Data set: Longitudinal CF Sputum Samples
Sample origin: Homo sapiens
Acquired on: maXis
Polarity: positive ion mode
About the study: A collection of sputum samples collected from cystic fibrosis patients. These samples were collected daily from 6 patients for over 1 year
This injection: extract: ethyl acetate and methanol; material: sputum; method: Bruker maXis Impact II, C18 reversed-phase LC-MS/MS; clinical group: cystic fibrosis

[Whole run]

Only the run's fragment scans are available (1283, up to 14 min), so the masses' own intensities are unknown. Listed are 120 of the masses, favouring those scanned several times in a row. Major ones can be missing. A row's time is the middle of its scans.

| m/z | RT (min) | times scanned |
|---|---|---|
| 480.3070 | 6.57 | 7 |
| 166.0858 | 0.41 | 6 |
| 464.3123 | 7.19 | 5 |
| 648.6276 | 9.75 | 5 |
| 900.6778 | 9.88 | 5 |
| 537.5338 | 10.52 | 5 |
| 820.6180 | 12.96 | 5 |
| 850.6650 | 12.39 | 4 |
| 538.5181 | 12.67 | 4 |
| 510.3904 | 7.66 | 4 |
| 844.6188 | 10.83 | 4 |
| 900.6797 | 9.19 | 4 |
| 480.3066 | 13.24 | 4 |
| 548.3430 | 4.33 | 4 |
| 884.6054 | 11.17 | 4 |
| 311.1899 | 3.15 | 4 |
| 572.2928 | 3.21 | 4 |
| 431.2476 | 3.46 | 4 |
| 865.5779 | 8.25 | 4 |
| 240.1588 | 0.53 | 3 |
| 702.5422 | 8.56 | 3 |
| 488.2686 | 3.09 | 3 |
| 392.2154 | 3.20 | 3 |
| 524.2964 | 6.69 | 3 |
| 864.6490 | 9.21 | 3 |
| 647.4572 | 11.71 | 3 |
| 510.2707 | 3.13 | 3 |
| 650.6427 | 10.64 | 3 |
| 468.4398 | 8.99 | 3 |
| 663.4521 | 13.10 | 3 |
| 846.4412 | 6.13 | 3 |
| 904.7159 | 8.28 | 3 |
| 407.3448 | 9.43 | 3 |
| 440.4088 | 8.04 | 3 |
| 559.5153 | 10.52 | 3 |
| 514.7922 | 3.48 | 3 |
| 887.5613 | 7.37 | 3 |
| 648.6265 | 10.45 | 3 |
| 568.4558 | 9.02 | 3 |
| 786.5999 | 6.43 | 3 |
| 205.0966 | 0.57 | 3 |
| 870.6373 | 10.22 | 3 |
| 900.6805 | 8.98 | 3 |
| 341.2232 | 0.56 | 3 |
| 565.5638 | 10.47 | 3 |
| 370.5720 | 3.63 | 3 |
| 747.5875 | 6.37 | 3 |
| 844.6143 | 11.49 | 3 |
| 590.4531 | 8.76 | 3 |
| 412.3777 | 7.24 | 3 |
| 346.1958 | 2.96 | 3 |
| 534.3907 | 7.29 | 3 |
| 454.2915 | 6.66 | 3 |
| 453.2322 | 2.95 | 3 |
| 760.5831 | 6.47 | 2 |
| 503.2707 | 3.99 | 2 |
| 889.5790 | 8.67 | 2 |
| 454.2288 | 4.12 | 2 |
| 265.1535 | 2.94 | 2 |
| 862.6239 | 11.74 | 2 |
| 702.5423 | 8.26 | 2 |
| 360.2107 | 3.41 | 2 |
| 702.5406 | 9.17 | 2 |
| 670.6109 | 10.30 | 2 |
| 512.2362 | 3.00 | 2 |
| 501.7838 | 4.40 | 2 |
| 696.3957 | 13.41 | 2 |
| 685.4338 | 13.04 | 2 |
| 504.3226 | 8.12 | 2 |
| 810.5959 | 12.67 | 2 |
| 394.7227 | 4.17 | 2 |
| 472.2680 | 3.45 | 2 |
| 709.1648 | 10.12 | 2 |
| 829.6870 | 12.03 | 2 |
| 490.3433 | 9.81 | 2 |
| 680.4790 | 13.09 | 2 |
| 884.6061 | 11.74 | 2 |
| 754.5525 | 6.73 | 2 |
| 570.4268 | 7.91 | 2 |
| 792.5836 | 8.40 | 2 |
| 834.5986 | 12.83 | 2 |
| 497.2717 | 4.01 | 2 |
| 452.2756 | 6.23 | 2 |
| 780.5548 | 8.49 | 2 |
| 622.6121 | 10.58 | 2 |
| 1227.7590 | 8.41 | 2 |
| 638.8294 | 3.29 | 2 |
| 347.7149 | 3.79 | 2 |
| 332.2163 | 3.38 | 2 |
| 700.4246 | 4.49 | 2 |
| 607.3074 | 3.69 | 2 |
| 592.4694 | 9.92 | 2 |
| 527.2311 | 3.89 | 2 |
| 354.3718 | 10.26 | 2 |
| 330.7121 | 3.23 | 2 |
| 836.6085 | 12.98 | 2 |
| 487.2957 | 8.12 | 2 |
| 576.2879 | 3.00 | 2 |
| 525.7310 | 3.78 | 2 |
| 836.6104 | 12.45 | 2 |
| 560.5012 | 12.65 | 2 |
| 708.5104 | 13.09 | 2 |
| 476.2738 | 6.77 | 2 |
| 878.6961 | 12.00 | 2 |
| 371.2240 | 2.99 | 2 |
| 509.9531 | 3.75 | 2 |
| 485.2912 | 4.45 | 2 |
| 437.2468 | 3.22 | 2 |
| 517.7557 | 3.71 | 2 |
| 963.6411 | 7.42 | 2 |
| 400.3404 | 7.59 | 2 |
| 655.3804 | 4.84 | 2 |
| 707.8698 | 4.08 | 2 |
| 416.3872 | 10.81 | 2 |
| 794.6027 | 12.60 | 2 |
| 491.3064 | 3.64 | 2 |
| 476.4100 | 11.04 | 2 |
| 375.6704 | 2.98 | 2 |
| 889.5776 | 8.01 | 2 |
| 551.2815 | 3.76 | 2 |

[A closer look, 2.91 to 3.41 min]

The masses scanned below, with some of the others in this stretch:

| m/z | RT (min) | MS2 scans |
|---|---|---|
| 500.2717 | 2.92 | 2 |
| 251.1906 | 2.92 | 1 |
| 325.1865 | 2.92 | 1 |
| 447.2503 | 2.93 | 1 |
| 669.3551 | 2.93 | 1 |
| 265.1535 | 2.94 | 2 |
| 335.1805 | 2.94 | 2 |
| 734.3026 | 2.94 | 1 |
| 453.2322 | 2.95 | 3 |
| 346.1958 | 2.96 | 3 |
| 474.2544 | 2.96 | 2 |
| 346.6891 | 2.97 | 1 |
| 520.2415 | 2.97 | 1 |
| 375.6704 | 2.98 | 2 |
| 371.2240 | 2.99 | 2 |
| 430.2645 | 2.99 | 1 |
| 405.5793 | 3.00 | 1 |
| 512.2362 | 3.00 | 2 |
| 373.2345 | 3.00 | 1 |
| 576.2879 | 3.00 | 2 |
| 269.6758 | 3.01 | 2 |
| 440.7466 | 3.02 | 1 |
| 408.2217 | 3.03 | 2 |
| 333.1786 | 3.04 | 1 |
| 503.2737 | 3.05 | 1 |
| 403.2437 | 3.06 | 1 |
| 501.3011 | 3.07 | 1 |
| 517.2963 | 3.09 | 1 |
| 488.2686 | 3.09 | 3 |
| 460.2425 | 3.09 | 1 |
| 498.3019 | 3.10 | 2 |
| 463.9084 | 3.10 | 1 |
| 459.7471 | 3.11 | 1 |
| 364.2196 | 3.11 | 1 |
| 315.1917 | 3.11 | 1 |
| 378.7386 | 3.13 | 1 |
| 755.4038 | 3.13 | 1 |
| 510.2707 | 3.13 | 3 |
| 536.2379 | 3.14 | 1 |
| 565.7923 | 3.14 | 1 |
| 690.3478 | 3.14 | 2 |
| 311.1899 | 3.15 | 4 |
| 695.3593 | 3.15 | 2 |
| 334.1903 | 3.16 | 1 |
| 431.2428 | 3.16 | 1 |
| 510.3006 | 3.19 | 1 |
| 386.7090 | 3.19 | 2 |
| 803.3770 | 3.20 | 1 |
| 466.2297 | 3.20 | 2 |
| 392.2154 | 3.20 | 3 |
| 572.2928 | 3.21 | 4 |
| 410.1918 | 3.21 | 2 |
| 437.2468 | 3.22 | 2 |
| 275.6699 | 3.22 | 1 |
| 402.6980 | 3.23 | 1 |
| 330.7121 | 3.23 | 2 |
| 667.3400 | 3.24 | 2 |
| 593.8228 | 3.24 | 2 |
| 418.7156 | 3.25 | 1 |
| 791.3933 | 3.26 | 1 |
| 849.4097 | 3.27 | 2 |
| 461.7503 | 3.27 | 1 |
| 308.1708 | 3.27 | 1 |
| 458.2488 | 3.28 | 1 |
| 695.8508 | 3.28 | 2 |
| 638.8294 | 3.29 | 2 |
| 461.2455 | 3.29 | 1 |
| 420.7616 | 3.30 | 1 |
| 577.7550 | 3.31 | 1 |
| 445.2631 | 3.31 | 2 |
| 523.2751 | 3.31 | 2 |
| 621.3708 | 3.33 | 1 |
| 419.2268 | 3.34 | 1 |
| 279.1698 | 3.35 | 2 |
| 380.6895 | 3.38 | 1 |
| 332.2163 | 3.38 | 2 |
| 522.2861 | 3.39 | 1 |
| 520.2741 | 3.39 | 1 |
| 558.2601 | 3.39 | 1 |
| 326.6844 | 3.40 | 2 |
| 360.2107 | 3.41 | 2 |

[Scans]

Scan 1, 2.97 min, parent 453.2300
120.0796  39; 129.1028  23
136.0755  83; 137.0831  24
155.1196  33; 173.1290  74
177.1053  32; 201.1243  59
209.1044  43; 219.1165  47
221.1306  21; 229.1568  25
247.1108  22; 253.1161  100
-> Low-mass fragments fit 136.0755 C8H10NO+. No formula scored well. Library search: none.

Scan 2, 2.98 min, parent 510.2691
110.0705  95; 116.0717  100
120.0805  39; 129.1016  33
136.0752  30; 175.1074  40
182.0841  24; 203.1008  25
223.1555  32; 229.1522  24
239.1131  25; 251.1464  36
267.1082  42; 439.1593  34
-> Low-mass fragments fit 136.0752 C8H10NO+, 129.1016 C6H13N2O+, 120.0805 C8H10N+. No formula scored well. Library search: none.

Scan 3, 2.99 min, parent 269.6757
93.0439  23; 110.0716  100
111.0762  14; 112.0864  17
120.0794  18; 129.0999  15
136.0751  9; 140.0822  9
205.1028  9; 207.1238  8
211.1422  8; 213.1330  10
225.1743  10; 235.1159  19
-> No formula scored well. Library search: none.

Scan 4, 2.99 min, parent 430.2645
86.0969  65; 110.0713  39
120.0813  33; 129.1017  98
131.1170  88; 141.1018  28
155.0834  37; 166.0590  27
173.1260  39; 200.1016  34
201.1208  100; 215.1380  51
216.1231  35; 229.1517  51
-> Ion formula probably C19H36N5O6+. The call may need more than this one scan. Confidence 0.59.
Peak formulas, by exact mass: 86.0969: C5H12N+; 110.0713: C5H8N3+; 120.0813: C8H10N+; 129.1017: C6H13N2O+; 131.1170: C6H15N2O+; 141.1018: C7H13N2O+; 200.1016: C8H14N3O3+; 215.1380: C10H19N2O3+

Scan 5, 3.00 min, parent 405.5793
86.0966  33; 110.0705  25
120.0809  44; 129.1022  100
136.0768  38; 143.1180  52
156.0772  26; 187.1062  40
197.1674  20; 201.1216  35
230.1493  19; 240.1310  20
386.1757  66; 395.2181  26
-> Low-mass fragments fit 143.1180 C7H15N2O+, 129.1022 C6H13N2O+, 120.0809 C8H10N+, 110.0705 C5H8N3+, 86.0966 C5H12N+. No formula scored well. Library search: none.

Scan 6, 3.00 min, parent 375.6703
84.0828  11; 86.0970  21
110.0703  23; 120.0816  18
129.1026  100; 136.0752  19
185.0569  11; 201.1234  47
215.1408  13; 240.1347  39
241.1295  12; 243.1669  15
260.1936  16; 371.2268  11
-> Low-mass fragments fit 136.0752 C8H10NO+. No formula scored well. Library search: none.

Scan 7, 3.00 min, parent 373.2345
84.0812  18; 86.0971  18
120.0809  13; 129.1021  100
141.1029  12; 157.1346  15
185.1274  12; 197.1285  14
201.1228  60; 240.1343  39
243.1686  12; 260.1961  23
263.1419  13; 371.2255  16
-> Low-mass fragments fit 129.1021 C6H13N2O+, 120.0809 C8H10N+, 84.0812 C5H10N+. No formula scored well. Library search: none.

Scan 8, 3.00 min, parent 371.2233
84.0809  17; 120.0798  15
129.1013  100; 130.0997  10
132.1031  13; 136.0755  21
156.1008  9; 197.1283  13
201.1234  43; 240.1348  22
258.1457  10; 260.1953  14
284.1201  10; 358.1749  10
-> Low-mass fragments fit 136.0755 C8H10NO+, 84.0809 C5H10N+. No formula scored well. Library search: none.

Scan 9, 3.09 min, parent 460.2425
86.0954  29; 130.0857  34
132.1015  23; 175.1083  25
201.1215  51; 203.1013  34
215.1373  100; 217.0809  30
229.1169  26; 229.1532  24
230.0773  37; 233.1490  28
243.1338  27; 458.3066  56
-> Low-mass fragments fit 132.1015 C6H14NO2+, 130.0857 C6H12NO2+. No formula scored well. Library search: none.

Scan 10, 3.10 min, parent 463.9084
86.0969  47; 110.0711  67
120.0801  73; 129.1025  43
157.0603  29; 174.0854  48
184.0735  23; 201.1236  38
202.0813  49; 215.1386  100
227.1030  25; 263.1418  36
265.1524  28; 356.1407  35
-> Low-mass fragments fit 157.0603 C6H9N2O3+, 129.1025 C6H13N2O+, 120.0801 C8H10N+, 110.0711 C5H8N3+. No formula scored well. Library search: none.

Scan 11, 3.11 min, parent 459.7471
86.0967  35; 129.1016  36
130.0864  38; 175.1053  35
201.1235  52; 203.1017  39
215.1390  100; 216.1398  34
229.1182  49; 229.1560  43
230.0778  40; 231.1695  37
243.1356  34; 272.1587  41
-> Low-mass fragments fit 130.0864 C6H12NO2+, 129.1016 C6H13N2O+, 86.0967 C5H12N+. No formula scored well. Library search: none.

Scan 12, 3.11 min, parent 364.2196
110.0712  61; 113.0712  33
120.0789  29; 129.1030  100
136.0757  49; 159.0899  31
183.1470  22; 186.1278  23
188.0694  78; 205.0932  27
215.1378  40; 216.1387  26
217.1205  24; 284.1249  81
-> Low-mass fragments fit 136.0757 C8H10NO+, 113.0712 C5H9N2O+, 110.0712 C5H8N3+. No formula scored well. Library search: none.

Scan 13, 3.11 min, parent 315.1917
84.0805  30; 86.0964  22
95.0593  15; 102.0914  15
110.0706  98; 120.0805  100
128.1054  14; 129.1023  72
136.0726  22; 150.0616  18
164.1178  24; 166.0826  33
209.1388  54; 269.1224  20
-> Ion formula probably C15H27N2O5+. This scan alone may not settle the call. Confidence 0.71.
Peak formulas, by exact mass: 84.0805: C5H10N+; 86.0964: C5H12N+; 95.0593: C5H7N2+; 102.0914: C5H12NO+; 120.0805: C8H10N+; 129.1023: C6H13N2O+; 209.1388: C9H21O5+

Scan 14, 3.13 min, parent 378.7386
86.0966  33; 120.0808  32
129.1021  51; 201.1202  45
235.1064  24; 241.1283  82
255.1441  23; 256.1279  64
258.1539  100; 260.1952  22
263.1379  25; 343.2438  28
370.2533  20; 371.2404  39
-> Low-mass fragments fit 129.1021 C6H13N2O+, 120.0808 C8H10N+, 86.0966 C5H12N+. No formula scored well. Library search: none.

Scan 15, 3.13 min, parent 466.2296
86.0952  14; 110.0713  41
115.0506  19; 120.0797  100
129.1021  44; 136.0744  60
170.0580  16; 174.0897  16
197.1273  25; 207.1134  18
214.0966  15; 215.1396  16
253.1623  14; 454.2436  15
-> Likely formula C21H31N5O7 ([M+H]+, ion C21H32N5O7+). This scan alone may not settle the call. Confidence 0.80.
Peak formulas, by exact mass: 110.0713: C5H8N3+; 115.0506: C4H7N2O2+; 120.0797: C8H10N+; 129.1021: C6H13N2O+; 174.0897: C9H10N4+•; 197.1273: C10H17N2O2+; 214.0966: C12H12N3O+
Chance of each structure for C21H31N5O7 [M+H]+: CC(C)C(NC(=O)C(Cc1ccccc1)NC(=O)C(CO)NC(=O)C(N)CC(N)=O)C(=O)O (in silico): 0.11; something else: 0.89

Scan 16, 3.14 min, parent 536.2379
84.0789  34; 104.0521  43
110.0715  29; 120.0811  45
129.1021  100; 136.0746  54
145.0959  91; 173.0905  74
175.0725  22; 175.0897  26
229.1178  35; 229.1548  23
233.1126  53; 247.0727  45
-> Low-mass fragments fit 129.1021 C6H13N2O+, 120.0811 C8H10N+. No formula scored well. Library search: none.

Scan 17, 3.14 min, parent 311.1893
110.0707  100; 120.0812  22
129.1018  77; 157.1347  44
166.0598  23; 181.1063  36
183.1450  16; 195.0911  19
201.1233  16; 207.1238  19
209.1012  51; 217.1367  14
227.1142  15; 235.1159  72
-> Low-mass fragments fit 129.1018 C6H13N2O+, 110.0707 C5H8N3+. No formula scored well. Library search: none.

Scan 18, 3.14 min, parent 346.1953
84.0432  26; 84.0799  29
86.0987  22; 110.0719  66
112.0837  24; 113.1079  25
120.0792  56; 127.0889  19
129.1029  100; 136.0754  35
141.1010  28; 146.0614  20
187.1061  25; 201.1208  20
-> Ion formula C15H28N3O6+; adduct and structure open. This scan alone may not settle the call.

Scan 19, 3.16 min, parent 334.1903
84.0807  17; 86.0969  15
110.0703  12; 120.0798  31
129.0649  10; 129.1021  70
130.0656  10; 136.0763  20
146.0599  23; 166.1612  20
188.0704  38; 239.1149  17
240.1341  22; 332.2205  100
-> Low-mass fragments fit 129.1021 C6H13N2O+, 84.0807 C5H10N+. No formula scored well. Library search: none.

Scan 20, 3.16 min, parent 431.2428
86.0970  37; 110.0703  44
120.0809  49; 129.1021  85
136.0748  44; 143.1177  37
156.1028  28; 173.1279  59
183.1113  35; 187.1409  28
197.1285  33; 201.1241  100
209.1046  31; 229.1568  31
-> Low-mass fragments fit 173.1279 C8H17N2O2+, 143.1177 C7H15N2O+, 129.1021 C6H13N2O+, 120.0809 C8H10N+. No formula scored well. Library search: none.

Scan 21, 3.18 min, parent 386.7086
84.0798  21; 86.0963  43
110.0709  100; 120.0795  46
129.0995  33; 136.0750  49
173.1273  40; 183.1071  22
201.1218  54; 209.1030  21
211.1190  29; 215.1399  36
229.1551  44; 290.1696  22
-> Low-mass fragments fit 136.0750 C8H10NO+, 110.0709 C5H8N3+, 86.0963 C5H12N+. No formula scored well. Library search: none.

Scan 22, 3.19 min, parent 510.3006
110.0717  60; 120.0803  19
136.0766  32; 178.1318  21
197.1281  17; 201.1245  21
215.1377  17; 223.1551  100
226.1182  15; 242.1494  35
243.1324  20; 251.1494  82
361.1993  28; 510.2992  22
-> Likely formula C23H39N7O6 ([M+H]+, ion C23H40N7O6+). Confidence 0.85.
Peak formulas, by exact mass: 110.0717: C5H8N3+; 120.0803: C8H10N+; 197.1281: C10H17N2O2+; 215.1377: C10H19N2O3+; 223.1551: C11H19N4O+; 226.1182: C10H16N3O3+; 242.1494: C11H20N3O3+; 243.1324: C9H17N5O3+•; 510.2992: C23H40N7O6+ precursor

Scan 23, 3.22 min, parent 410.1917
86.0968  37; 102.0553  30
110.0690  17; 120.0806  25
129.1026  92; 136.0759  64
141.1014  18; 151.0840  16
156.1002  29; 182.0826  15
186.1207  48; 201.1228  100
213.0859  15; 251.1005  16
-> Tentatively Leu-Asp-Tyr, CC(C)CC(N)C(=O)NC(CC(=O)O)C(=O)NC(Cc1ccc(O)cc1)C(=O)O or a related isomer (C19H27N3O7, [M+H]+). Confidence 0.51. Class: Polypeptides.
Peak formulas, by exact mass: 86.0968: C5H12N+; 102.0553: C4H8NO2+; 120.0806: C8H10N+; 129.1026: C6H13N2O+; 136.0759: C8H10NO+; 141.1014: C7H13N2O+; 182.0826: C12H10N2+•; 201.1228: C9H17N2O3+; 213.0859: C9H13N2O4+

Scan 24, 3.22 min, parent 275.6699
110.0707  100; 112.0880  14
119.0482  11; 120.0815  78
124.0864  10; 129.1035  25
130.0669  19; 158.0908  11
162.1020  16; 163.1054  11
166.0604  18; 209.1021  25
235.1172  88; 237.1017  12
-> No formula scored well. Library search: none.

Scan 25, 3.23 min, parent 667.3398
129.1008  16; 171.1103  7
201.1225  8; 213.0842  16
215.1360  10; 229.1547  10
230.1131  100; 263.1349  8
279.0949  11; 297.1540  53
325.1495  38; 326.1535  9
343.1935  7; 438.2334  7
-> Ion formula probably C29H47N8O10+. Confidence 0.54.
Peak formulas, by exact mass: 201.1225: C9H17N2O3+; 229.1547: C11H21N2O3+; 230.1131: C9H16N3O4+; 279.0949: C9H11N8O3+; 297.1540: C12H25O8+; 343.1935: C10H27N6O7+

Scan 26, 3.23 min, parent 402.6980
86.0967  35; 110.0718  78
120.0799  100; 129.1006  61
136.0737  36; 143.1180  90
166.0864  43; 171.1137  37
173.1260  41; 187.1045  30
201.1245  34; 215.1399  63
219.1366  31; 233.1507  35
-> Low-mass fragments fit 166.0864 C9H12NO2+, 143.1180 C7H15N2O+, 86.0967 C5H12N+. No formula scored well. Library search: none.

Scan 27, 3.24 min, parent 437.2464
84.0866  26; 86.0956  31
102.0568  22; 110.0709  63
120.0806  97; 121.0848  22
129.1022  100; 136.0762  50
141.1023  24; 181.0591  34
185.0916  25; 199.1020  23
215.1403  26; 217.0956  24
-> Low-mass fragments fit 141.1023 C7H13N2O+, 129.1022 C6H13N2O+, 120.0806 C8H10N+, 110.0709 C5H8N3+. No formula scored well. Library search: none.

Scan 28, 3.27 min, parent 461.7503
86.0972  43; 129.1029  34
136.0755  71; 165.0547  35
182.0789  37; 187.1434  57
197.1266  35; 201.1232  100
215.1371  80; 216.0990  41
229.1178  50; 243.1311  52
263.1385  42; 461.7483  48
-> Low-mass fragments fit 136.0755 C8H10NO+. No formula scored well. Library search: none.

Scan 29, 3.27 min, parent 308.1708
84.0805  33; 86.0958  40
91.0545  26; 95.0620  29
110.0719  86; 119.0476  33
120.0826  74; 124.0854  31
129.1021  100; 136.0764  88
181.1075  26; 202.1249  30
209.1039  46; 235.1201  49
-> Low-mass fragments fit 129.1021 C6H13N2O+, 91.0545 C7H7+, 86.0958 C5H12N+, 84.0805 C5H10N+. No formula scored well. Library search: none.

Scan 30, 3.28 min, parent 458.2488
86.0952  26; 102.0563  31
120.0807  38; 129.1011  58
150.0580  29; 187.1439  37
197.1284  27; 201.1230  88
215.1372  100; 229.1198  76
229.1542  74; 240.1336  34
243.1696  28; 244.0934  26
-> Low-mass fragments fit 120.0807 C8H10N+. No formula scored well. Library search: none.

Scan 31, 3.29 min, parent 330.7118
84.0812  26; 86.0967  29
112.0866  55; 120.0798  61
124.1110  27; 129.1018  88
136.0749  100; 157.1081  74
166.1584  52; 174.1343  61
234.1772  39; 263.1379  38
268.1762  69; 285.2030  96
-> Low-mass fragments fit 129.1018 C6H13N2O+, 112.0866 C5H10N3+, 86.0967 C5H12N+. No formula scored well. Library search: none.

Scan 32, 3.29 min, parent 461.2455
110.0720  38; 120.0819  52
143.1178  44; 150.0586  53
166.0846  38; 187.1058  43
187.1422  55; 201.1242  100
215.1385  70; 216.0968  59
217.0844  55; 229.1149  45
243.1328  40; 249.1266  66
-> Low-mass fragments fit 143.1178 C7H15N2O+. No formula scored well. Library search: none.

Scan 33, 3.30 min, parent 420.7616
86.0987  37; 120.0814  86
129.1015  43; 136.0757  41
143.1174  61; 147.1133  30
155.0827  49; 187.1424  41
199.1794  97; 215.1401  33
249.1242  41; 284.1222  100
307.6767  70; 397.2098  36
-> Low-mass fragments fit 143.1174 C7H15N2O+, 136.0757 C8H10NO+, 129.1015 C6H13N2O+. No formula scored well. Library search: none.

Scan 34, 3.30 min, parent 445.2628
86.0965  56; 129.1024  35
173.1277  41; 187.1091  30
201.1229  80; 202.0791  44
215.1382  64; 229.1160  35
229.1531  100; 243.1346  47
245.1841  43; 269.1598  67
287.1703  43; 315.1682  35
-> Low-mass fragments fit 173.1277 C8H17N2O2+, 129.1024 C6H13N2O+, 86.0965 C5H12N+. No formula scored well. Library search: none.

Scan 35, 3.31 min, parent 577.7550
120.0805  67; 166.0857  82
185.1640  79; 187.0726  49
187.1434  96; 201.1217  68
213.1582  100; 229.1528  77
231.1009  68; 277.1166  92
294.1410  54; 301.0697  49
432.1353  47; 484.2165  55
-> Low-mass fragments fit 120.0805 C8H10N+. No formula scored well. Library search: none.

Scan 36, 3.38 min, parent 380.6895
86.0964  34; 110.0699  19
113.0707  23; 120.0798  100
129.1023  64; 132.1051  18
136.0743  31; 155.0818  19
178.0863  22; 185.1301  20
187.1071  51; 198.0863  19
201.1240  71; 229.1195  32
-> Low-mass fragments fit 129.1023 C6H13N2O+, 113.0707 C5H9N2O+, 86.0964 C5H12N+. No formula scored well. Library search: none.

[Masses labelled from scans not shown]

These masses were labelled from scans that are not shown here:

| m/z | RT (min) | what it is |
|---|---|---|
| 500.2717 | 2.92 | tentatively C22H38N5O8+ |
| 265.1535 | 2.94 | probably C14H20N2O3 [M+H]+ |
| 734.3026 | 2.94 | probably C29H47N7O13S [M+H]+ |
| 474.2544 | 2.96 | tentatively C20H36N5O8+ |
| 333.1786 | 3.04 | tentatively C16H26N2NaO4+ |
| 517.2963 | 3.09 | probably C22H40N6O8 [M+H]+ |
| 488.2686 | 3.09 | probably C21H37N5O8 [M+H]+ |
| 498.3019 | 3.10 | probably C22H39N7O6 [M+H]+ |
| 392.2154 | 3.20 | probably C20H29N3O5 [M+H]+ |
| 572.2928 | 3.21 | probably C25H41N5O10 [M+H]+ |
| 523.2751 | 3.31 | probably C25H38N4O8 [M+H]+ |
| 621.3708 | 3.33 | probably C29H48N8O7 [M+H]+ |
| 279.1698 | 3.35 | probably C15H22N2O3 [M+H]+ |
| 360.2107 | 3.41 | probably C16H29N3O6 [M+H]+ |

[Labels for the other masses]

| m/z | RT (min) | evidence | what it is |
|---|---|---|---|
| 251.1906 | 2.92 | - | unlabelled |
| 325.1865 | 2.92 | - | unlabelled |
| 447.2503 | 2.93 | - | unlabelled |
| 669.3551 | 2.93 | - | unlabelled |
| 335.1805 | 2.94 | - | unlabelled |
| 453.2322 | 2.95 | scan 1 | unlabelled |
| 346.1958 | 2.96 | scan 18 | probably C15H28N3O6+ |
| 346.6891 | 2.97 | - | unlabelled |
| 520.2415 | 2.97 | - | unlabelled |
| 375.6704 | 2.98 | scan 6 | unlabelled |
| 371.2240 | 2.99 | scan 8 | unlabelled |
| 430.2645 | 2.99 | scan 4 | tentatively C19H36N5O6+ |
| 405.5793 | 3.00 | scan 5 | unlabelled |
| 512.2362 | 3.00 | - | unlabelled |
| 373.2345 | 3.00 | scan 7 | unlabelled |
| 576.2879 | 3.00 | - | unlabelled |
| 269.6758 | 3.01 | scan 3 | unlabelled |
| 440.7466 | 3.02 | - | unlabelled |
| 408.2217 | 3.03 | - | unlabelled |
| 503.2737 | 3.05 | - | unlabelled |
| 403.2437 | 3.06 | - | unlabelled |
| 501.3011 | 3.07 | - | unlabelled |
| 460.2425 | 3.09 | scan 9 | unlabelled |
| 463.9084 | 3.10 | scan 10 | unlabelled |
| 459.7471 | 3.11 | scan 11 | unlabelled |
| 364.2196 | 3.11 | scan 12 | unlabelled |
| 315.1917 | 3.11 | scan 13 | tentatively C15H27N2O5+ |
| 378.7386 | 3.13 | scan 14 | unlabelled |
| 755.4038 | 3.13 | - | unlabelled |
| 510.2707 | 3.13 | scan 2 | unlabelled |
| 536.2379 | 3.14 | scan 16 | unlabelled |
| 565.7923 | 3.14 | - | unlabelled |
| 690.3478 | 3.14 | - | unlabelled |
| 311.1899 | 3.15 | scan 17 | unlabelled |
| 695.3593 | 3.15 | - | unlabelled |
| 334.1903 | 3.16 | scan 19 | unlabelled |
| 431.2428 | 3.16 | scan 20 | unlabelled |
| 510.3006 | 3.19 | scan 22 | probably C23H39N7O6 [M+H]+ |
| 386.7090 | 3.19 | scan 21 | unlabelled |
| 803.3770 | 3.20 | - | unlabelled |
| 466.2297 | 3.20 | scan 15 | probably C21H31N5O7 [M+H]+ |
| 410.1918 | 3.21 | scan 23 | tentatively Leu-Asp-Tyr or an isomer, C19H27N3O7 [M+H]+ |
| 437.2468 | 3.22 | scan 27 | unlabelled |
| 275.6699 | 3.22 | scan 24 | unlabelled |
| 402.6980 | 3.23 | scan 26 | unlabelled |
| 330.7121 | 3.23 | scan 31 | unlabelled |
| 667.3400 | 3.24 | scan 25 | tentatively C29H47N8O10+ |
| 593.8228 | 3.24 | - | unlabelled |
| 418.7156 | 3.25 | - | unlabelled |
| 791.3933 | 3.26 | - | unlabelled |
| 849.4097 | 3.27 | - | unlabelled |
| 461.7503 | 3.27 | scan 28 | unlabelled |
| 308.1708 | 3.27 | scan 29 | unlabelled |
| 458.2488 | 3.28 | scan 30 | unlabelled |
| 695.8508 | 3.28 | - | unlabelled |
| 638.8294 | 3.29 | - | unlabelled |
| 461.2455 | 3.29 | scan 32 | unlabelled |
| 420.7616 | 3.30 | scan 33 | unlabelled |
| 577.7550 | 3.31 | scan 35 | unlabelled |
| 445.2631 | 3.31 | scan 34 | unlabelled |
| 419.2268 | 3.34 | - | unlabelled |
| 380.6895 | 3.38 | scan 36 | unlabelled |
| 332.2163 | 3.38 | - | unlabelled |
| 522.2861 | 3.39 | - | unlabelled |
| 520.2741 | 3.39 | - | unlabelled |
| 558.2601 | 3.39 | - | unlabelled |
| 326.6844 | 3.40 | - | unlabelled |